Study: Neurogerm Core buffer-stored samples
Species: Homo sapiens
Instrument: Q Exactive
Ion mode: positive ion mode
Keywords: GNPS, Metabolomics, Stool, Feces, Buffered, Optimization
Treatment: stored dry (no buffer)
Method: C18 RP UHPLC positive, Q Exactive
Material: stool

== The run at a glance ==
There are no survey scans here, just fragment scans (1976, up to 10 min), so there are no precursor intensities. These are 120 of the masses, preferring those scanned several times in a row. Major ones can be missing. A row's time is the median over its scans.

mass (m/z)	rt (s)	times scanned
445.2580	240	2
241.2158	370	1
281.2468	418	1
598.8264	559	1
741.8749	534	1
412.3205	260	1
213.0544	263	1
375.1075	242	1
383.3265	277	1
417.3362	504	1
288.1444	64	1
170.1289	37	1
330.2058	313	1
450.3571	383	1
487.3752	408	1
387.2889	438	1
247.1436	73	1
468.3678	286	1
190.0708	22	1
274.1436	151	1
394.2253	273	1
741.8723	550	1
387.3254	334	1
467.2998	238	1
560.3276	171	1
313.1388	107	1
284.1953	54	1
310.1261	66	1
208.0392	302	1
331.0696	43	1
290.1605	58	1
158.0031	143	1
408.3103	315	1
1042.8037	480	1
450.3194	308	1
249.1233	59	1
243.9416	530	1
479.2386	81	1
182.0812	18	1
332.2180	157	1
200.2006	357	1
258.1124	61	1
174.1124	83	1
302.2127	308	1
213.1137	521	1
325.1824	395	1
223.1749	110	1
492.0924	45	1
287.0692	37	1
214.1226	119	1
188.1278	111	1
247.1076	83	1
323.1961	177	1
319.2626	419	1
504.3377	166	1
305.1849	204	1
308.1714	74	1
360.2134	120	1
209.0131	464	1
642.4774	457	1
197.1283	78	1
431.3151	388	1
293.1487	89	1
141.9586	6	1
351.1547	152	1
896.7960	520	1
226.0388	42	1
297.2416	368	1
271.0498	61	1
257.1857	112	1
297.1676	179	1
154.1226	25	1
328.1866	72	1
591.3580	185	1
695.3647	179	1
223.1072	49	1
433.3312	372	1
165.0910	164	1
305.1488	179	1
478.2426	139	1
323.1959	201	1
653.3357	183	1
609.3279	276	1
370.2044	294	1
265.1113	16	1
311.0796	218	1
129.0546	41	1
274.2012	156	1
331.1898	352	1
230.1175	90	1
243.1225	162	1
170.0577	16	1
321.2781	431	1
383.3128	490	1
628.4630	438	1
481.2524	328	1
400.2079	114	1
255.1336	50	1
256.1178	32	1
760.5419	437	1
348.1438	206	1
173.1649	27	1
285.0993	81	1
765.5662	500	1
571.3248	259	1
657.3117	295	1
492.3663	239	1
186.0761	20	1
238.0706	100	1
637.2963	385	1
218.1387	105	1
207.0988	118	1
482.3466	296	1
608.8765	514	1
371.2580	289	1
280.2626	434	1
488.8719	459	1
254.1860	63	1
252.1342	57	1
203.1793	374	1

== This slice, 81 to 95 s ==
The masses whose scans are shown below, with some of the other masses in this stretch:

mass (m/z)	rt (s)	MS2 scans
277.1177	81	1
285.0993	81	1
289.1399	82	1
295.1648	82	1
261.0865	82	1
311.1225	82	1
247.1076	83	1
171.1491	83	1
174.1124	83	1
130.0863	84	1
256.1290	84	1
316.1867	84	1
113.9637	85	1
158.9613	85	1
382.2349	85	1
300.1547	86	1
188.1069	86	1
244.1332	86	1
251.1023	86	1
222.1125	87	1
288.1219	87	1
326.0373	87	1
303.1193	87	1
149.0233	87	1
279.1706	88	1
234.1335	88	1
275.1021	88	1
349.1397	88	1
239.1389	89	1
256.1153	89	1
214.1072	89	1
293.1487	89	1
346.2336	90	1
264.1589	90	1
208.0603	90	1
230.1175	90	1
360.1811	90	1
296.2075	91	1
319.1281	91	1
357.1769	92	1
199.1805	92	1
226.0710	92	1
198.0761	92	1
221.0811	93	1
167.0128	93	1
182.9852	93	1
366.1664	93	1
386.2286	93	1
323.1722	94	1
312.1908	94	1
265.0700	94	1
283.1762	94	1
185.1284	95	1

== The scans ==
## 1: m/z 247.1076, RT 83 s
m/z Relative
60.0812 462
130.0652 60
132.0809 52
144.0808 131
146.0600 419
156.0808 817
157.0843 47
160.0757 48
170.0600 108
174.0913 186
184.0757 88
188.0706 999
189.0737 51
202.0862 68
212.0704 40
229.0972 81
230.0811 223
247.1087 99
C13H15N2O3+; most likely C13H14N2O3 as [M+H]+. No structure assigned.
Structure candidates for C13H14N2O3 [M+H]+, most likely first: O=C(O)C1Cc2c([nH]c3ccccc23)C(CO)N1: 43% | 2-amino-5-(1H-indol-3-yl)-4-oxopentanoic acid, NC(CC(=O)Cc1c[nH]c2ccccc12)C(=O)O: 4% | not listed: 53%
Assigned peaks: 247.1087 C13H15N2O3+ (precursor) | 230.0811 C13H12NO3+ loss of NH3 | 229.0972 C13H13N2O2+ loss of H2O | 202.0862 C12H12NO2+ loss of CH3NO | 188.0706 C11H10NO2+ loss of C2H5NO | 184.0757 C12H10NO+ loss of CH5NO2 | 174.0913 C11H12NO+ loss of C2H3NO2 | 170.0600 C11H8NO+ loss of C2H7NO2 | 160.0757 C10H10NO+ loss of C3H5NO2 | 156.0808 C11H10N+ loss of C2H5NO3 | 146.0600 C9H8NO+ loss of C4H7NO2 | 144.0808 C10H10N+ loss of C3H5NO3 | 132.0809 C9H10N+ loss of C4H5NO3 | 130.0652 C9H8N+ loss of C4H7NO3 | 60.0812 C3H10N+ loss of C10H5NO3

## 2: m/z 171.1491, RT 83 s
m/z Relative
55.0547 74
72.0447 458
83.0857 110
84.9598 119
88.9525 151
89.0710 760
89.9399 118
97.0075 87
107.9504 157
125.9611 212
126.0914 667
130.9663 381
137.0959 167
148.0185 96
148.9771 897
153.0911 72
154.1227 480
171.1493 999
C9H19N2O+; most likely C9H18N2O as [M+H]+. No structure assigned.
Assigned peaks: 171.1493 C9H19N2O+ (precursor) | 154.1227 C9H16NO+ loss of NH3 | 126.0914 C7H12NO+ loss of C2H7N | 89.0710 C3H9N2O+ loss of C6H10 | 83.0857 C6H11+ loss of C3H8N2O | 72.0447 C3H6NO+ loss of C6H13N | 55.0547 C4H7+ loss of C5H12N2O

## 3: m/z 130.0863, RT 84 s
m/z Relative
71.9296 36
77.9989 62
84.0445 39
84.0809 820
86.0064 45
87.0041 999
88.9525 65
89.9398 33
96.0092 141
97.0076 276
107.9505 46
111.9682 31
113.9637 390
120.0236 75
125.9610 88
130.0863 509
C6H12NO2+; most likely C6H11NO2 as [M+H]+. No structure assigned. Some main peaks are unassigned, so the spectrum may be mixed.

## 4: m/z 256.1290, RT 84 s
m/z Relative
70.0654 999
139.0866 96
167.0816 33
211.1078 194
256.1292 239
Composition C11H18N3O4+; not identified further.
Assigned peaks: 256.1292 C11H18N3O4+ (precursor) | 211.1078 C10H15N2O3+ loss of CH3NO | 139.0866 C7H11N2O+ loss of C4H7NO3 | 70.0654 C4H8N+ loss of C7H10N2O4

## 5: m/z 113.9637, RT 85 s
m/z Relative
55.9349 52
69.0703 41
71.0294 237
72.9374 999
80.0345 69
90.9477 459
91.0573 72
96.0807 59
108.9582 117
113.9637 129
Probably not a sample metabolite as such: iron adduct ion, FeC2H4NO+.

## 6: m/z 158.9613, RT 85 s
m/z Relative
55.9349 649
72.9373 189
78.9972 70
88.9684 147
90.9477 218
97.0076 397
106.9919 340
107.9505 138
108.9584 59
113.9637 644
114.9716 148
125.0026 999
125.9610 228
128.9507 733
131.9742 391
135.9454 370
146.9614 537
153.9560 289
Reads as salt cluster ion.

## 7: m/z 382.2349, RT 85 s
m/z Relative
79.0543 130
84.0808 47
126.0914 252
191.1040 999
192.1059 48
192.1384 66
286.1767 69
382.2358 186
Low-mass fragments fit 126.0914 C7H12NO+, 79.0543 C6H7+. No formula scored well. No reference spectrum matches.

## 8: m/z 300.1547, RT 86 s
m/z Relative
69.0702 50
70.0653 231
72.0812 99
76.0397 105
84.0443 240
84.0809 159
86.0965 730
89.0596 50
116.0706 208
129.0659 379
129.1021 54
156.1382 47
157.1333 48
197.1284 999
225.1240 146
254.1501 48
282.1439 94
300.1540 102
C13H22N3O5+; most likely C13H21N3O5 as [M+H]+. No structure assigned.
Assigned peaks: 300.1540 C13H22N3O5+ (precursor) | 282.1439 C13H20N3O4+ loss of H2O | 254.1501 C12H20N3O3+ loss of CH2O2 | 225.1240 C11H17N2O3+ loss of C2H5NO2 | 197.1284 C10H17N2O2+ loss of C3H5NO3 | 157.1333 C8H17N2O+ loss of C5H5NO4 | 156.1382 C9H18NO+ loss of C4H4N2O4 | 129.1021 C6H13N2O+ loss of C7H9NO4 | 129.0659 C5H9N2O2+ loss of C8H13NO3 | 116.0706 C5H10NO2+ loss of C8H12N2O3 | 89.0596 C4H9O2+ | 86.0965 C5H12N+ | 84.0809 C5H10N+ | 84.0443 C4H6NO+ | 76.0397 C2H6NO2+ | 72.0812 C4H10N+ | 70.0653 C4H8N+ | 69.0702 C5H9+

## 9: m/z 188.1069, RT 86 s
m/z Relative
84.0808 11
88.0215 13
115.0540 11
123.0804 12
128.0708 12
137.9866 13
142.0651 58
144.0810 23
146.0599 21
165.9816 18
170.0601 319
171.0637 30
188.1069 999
Probably not a sample metabolite as such: calcium adduct ion, CaC6H18N3O+.

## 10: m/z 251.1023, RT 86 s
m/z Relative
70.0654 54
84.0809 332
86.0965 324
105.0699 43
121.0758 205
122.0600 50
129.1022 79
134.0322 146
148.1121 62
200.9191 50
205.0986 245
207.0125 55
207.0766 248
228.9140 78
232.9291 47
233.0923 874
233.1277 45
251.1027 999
Best ion formula, uncertain: C12H15N2O4+. Possibly formed in the source.
Assigned peaks: 251.1027 C12H15N2O4+ (precursor) | 233.0923 C12H13N2O3+ loss of H2O | 207.0766 C10H11N2O3+ loss of C2H4O | 148.1121 C10H14N+ loss of C2HNO4 | 122.0600 C7H8NO+ loss of C5H7NO3 | 121.0758 C7H9N2+ loss of C5H6O4 | 105.0699 C8H9+ loss of C4H6N2O4 | 84.0809 C5H10N+ loss of C7H5NO4 | 70.0654 C4H8N+ loss of C8H7NO4

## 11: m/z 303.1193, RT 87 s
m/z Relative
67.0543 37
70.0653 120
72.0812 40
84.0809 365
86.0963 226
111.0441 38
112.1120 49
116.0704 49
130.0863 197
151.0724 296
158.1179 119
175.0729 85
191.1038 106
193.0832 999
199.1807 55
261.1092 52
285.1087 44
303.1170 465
Low-mass fragments fit 158.1179 C8H16NO2+, 130.0863 C6H12NO2+, 86.0963 C5H12N+, 84.0809 C5H10N+, 70.0653 C4H8N+. No formula scored well. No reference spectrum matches.

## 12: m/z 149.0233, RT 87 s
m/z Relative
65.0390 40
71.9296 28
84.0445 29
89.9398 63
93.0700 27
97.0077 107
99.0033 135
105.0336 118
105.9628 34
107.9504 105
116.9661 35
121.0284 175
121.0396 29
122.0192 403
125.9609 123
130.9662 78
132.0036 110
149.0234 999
Best ion formula, uncertain: C8H5O3+. Possibly formed in the source.

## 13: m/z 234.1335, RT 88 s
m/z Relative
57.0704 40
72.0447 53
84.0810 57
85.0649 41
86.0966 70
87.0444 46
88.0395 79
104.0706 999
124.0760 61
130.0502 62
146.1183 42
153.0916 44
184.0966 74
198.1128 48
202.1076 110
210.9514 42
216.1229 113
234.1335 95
[M+H]+ of C10H19NO5; best candidate, uncertain: Methyl pantothenate, COC(=O)CCNC(=O)C(O)C(C)(C)CO.
Structure candidates for C10H19NO5 [M+H]+, most likely first: Methyl pantothenate, COC(=O)CCNC(=O)C(O)C(C)(C)CO: 64% | not listed: 36%
Assigned peaks: 234.1335 C10H20NO5+ (precursor) | 216.1229 C10H18NO4+ loss of H2O | 202.1076 C9H16NO4+ loss of CH4O | 198.1128 C10H16NO3+ loss of 2 H2O | 184.0966 C9H14NO3+ | 153.0916 C9H13O2+ | 146.1183 C7H16NO2+ loss of C3H4O3 | 130.0502 C5H8NO3+ loss of C5H12O2 | 124.0760 C7H10NO+ | 104.0706 C4H10NO2+ loss of C6H10O3 | 88.0395 C3H6NO2+ loss of C7H14O3 | 87.0444 C4H7O2+ loss of C6H13NO3 | 86.0966 C5H12N+ loss of C5H8O5 | 85.0649 C5H9O+ loss of C5H11NO4 | 84.0810 C5H10N+ loss of C5H10O5 | 72.0447 C3H6NO+ loss of C7H14O4

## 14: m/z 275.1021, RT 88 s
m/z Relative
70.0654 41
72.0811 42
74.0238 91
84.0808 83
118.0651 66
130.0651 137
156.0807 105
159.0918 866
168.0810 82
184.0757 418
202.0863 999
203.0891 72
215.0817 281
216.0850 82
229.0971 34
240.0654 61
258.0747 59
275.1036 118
Formula C14H14N2O4 ([M+H]+), rings plus double bonds: 9. No structure assigned.
Assigned peaks: 275.1036 C14H15N2O4+ (precursor) | 258.0747 C14H12NO4+ loss of NH3 | 240.0654 C14H10NO3+ loss of H2O + NH3 | 215.0817 C12H11N2O2+ loss of C2H4O2 | 202.0863 C12H12NO2+ loss of C2H3NO2 | 184.0757 C12H10NO+ loss of C2H5NO3 | 168.0810 C12H10N+ loss of C2H5NO4 | 159.0918 C10H11N2+ loss of C4H4O4 | 156.0807 C11H10N+ loss of C3H5NO4 | 130.0651 C9H8N+ loss of C5H7NO4 | 118.0651 C8H8N+ loss of C6H7NO4 | 84.0808 C5H10N+ loss of C9H5NO4 | 74.0238 C2H4NO2+ | 72.0811 C4H10N+ | 70.0654 C4H8N+

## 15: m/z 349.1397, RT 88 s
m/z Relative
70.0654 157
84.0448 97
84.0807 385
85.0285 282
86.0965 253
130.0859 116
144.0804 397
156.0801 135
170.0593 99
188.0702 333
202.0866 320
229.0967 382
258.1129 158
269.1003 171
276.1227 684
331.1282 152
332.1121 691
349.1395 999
Best ion formula, uncertain: C17H21N2O6+.
Assigned peaks: 349.1395 C17H21N2O6+ (precursor) | 332.1121 C17H18NO6+ loss of NH3 | 331.1282 C17H19N2O5+ loss of H2O | 276.1227 C15H18NO4+ loss of C2H3NO2 | 258.1129 C15H16NO3+ loss of C2H5NO3 | 229.0967 C13H13N2O2+ loss of C4H8O4 | 202.0866 C12H12NO2+ loss of C5H9NO4 | 188.0702 C11H10NO2+ loss of C6H11NO4 | 170.0593 C11H8NO+ loss of C6H13NO5 | 156.0801 C11H10N+ loss of C6H11NO6 | 144.0804 C10H10N+ | 130.0859 C6H12NO2+ | 86.0965 C5H12N+ | 85.0285 C4H5O2+ | 84.0807 C5H10N+ | 84.0448 C4H6NO+ | 70.0654 C4H8N+

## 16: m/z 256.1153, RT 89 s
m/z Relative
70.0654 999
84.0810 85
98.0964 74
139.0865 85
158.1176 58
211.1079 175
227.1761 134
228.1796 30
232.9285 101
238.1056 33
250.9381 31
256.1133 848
Comes out with scan 13, and together they fit one molecule, C10H19NO5, as [M+H]+ there and [M+Na]+ here. Without that clue: Low-mass fragments fit 158.1176 C8H16NO2+, 98.0964 C6H12N+, 84.0810 C5H10N+, 70.0654 C4H8N+. Formula candidates: C16H18NS+, score 0.17. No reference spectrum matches.

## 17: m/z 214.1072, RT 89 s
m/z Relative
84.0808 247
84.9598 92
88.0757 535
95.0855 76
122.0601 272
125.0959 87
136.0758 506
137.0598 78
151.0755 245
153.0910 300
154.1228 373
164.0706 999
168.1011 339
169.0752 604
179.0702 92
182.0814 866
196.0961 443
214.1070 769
C10H16NO4+; most likely C10H15NO4 as [M+H]+. No structure assigned.
Assigned peaks: 214.1070 C10H16NO4+ (precursor) | 196.0961 C10H14NO3+ loss of H2O | 182.0814 C9H12NO3+ loss of CH4O | 179.0702 C10H11O3+ loss of H2O + NH3 | 168.1011 C9H14NO2+ loss of CH2O2 | 164.0706 C9H10NO2+ | 153.0910 C9H13O2+ loss of CH3NO2 | 151.0755 C9H11O2+ loss of CH5NO2 | 137.0598 C8H9O2+ loss of C2H7NO2 | 136.0758 C8H10NO+ loss of C2H6O3 | 125.0959 C8H13O+ loss of C2H3NO3 | 122.0601 C7H8NO+ loss of C3H8O3 | 95.0855 C7H11+ loss of C3H5NO4 | 88.0757 C4H10NO+ loss of C6H6O3 | 84.0808 C5H10N+ loss of C5H6O4

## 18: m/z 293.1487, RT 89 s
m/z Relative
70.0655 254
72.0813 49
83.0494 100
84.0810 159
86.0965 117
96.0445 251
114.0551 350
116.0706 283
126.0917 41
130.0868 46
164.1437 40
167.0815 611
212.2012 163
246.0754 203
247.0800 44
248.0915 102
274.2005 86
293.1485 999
Composition C15H21N2O4+; not identified further.
Structure candidates for C15H20N2O4 [M+H]+, most likely first: O=C(O)C1CCCN1C(=O)CCCCn1ccccc1=O: 17% | not listed: 83%
Assigned peaks: 293.1485 C15H21N2O4+ (precursor) | 248.0915 C13H14NO4+ loss of C2H7N | 167.0815 C8H11N2O2+ loss of C7H10O2 | 164.1437 C11H18N+ loss of C4H3NO4 | 130.0868 C6H12NO2+ loss of C9H9NO2 | 126.0917 C7H12NO+ loss of C8H9NO3 | 116.0706 C5H10NO2+ loss of C10H11NO2 | 114.0551 C5H8NO2+ loss of C10H13NO2 | 96.0445 C5H6NO+ loss of C10H15NO3 | 86.0965 C5H12N+ | 84.0810 C5H10N+ | 83.0494 C5H7O+ | 72.0813 C4H10N+ | 70.0655 C4H8N+

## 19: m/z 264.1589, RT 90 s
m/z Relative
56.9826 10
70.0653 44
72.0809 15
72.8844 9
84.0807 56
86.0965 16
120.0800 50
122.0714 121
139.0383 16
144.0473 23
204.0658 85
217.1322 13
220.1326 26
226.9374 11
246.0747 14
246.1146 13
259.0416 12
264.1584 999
Best ion formula, uncertain: C15H22NO3+.

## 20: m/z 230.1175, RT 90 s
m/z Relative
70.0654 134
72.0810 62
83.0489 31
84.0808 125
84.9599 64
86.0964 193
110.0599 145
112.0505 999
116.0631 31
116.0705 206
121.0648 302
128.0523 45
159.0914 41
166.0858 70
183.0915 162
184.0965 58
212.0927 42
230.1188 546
Best ion formula, uncertain: C14H16NO2+. This spectrum alone may not be enough to confirm it.

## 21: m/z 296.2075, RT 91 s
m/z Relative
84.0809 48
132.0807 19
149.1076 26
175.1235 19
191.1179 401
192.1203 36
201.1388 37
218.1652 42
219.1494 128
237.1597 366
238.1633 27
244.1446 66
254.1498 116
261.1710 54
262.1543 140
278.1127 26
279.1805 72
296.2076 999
Mass differences fit NH3 to 279.1805, H2O + NH3 to 261.1710. Formula candidates: C14H26N5O2+, score 0.55. If right, neutral C14H25N5O2, [M+H]+. Assuming C14H26N5O2+: assigned ions: 279.1805 C14H23N4O2+, 261.1710 C14H21N4O+, 237.1597 C13H21N2O2+, 219.1494 C13H19N2O+, 218.1652 C13H20N3+, 201.1388 C13H17N2+, 191.1179 C11H15N2O+, 175.1235 C11H15N2+, 149.1076 C9H13N2+, 132.0807 C9H10N+, 84.0809 C5H10N+. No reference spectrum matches.

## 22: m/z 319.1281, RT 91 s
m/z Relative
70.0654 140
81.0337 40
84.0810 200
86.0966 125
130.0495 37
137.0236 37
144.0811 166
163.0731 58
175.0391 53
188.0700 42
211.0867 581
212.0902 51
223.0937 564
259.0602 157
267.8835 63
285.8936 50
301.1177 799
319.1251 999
Mass differences fit H2O to 301.1177. Low-mass fragments fit 144.0811 C10H10N+, 86.0966 C5H12N+, 84.0810 C5H10N+, 81.0337 C5H5O+, 70.0654 C4H8N+. No formula scored well. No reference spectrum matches.

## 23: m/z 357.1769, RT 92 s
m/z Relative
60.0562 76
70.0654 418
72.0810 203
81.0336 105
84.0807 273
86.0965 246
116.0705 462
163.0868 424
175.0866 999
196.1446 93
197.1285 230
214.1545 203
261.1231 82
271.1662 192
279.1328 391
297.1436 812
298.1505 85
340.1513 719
Composition C15H25N4O6+; not identified further.
Assigned peaks: 340.1513 C15H22N3O6+ loss of NH3 | 297.1436 C14H21N2O5+ loss of CH4N2O | 279.1328 C14H19N2O4+ loss of CH6N2O2 | 271.1662 C13H23N2O4+ loss of C2H2N2O2 | 261.1231 C14H17N2O3+ | 214.1545 C10H20N3O2+ loss of C5H5NO4 | 197.1285 C10H17N2O2+ loss of C5H8N2O4 | 196.1446 C10H18N3O+ loss of C5H7NO5 | 175.0866 C10H11N2O+ loss of C5H14N2O5 | 163.0868 C9H11N2O+ loss of C6H14N2O5 | 116.0705 C5H10NO2+ | 86.0965 C5H12N+ | 84.0807 C5H10N+ | 81.0336 C5H5O+ | 72.0810 C4H10N+ | 70.0654 C4H8N+

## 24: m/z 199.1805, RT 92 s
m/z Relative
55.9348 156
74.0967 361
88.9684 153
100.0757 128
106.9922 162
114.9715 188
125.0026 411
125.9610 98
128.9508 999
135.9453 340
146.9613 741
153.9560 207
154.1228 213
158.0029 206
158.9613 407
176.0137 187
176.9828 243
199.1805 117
C11H23N2O+; most likely C11H22N2O as [M+H]+. No structure assigned. Some main peaks are unassigned, so the spectrum may be mixed.

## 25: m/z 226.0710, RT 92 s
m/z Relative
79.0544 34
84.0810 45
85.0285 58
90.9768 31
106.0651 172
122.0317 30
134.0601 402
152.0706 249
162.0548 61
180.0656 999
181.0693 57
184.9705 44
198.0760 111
C10H12NO5+; most likely C10H11NO5 as [M+H]+. No structure assigned.
Structure candidates for C10H11NO5 [M+H]+, most likely first: 2-(2-formylpyrrol-1-yl)pentanedioic acid, O=Cc1cccn1C(CCC(=O)O)C(=O)O: 31% | not listed: 69%
Assigned peaks: 198.0760 C9H12NO4+ loss of CO | 180.0656 C9H10NO3+ loss of CH2O2 | 162.0548 C9H8NO2+ loss of CH2O2 + H2O | 152.0706 C8H10NO2+ loss of C2H2O3 | 134.0601 C8H8NO+ loss of C2H4O4 | 106.0651 C7H8N+ loss of C3H4O5 | 85.0285 C4H5O2+ loss of C6H7NO3

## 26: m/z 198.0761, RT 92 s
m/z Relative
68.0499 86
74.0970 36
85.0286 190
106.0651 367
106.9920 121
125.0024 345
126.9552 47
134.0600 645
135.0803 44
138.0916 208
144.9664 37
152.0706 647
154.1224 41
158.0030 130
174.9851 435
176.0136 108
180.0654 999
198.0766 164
C9H12NO4+; most likely C9H11NO4 as [M+H]+. No structure assigned.
Assigned peaks: 198.0766 C9H12NO4+ (precursor) | 180.0654 C9H10NO3+ loss of H2O | 152.0706 C8H10NO2+ loss of CH2O2 | 134.0600 C8H8NO+ loss of CH2O2 + H2O | 106.0651 C7H8N+ loss of C2H4O4 | 85.0286 C4H5O2+ loss of C5H7NO2 | 68.0499 C4H6N+ loss of C5H6O4

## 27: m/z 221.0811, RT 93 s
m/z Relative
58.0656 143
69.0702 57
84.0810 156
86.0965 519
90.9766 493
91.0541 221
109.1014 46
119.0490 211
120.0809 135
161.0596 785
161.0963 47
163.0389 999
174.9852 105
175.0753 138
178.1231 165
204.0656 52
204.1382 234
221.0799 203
Mass differences fit CH2O2 to 175.0753, C2H4O2 to 161.0596. Low-mass fragments fit 91.0541 C7H7+, 86.0965 C5H12N+, 84.0810 C5H10N+, 69.0702 C5H9+, 58.0656 C3H8N+. No formula scored well. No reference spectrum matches.

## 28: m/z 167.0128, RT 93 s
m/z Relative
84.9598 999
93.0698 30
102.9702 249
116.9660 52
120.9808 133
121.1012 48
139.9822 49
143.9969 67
Reads as inorganic or metal-containing ion.

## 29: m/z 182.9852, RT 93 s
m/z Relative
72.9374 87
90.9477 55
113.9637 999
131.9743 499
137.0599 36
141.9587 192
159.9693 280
Reads as inorganic or metal-containing ion.

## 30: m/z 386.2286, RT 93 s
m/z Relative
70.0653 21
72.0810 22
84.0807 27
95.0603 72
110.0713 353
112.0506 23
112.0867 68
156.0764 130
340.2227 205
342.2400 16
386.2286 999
Best ion formula, uncertain: C18H32N3O6+.
Assigned peaks: 386.2286 C18H32N3O6+ (precursor) | 342.2400 C17H32N3O4+ loss of CO2 | 340.2227 C17H30N3O4+ loss of CH2O2 | 156.0764 C6H10N3O2+ | 112.0867 C5H10N3+ | 112.0506 C4H6N3O+ | 110.0713 C5H8N3+ | 95.0603 C5H7N2+ | 84.0807 C5H10N+ | 72.0810 C4H10N+ | 70.0653 C4H8N+

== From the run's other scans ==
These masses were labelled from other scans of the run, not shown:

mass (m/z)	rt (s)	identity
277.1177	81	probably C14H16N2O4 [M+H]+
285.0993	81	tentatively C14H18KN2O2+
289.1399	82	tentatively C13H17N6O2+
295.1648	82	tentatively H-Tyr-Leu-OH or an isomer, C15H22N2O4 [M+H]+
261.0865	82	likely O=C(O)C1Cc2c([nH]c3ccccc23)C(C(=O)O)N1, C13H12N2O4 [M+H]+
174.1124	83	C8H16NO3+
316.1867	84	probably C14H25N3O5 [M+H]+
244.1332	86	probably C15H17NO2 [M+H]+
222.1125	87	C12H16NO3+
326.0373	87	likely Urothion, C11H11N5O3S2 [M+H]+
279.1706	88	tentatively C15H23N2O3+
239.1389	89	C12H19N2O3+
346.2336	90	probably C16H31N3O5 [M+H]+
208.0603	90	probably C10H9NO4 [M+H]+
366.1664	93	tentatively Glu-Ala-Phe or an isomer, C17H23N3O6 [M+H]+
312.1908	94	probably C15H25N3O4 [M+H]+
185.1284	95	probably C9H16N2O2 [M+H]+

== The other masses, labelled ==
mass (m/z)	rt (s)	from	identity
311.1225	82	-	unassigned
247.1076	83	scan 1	probably C13H14N2O3 [M+H]+
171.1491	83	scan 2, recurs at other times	probably C9H18N2O [M+H]+ (perhaps background, or a peak's tail)
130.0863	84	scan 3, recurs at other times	probably C6H11NO2 [M+H]+ (the spectrum may be mixed) (perhaps background, or a peak's tail)
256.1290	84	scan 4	C11H18N3O4+
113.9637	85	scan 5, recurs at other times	probably an iron adduct ion (perhaps background, or a peak's tail)
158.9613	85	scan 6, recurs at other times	probably a salt cluster ion (perhaps background, or a peak's tail)
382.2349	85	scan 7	unassigned
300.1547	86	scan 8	probably C13H21N3O5 [M+H]+
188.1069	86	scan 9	probably a calcium adduct ion
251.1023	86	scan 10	tentatively C12H15N2O4+
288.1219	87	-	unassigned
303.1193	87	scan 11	unassigned
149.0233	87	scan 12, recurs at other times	tentatively C8H5O3+ (perhaps background, or a peak's tail)
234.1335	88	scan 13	tentatively Methyl pantothenate, C10H19NO5 [M+H]+
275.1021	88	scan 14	probably C14H14N2O4 [M+H]+
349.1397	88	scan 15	tentatively C17H21N2O6+
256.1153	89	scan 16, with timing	probably [M+Na]+ of the molecule that gives 234.1335 (tentatively Methyl pantothenate)
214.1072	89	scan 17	probably C10H15NO4 [M+H]+
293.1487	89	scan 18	C15H21N2O4+
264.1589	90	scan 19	tentatively C15H22NO3+
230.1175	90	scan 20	tentatively C14H16NO2+
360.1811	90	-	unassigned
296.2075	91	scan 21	unassigned
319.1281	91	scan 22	unassigned
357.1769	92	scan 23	C15H25N4O6+
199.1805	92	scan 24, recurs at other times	probably C11H22N2O [M+H]+ (the spectrum may be mixed) (perhaps background, or a peak's tail)
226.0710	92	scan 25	probably C10H11NO5 [M+H]+
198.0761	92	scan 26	probably C9H11NO4 [M+H]+
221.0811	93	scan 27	unassigned
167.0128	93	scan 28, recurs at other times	probably an inorganic or metal-containing ion (perhaps background, or a peak's tail)
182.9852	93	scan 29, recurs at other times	probably an inorganic or metal-containing ion (perhaps background, or a peak's tail)
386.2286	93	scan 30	tentatively C18H32N3O6+
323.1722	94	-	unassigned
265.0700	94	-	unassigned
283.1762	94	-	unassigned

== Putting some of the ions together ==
- At 88 s, 2 masses probably come from one molecule, tentatively Methyl pantothenate (C10H19NO5): 234.1335 [M+H]+ and 256.1153 [M+Na]+.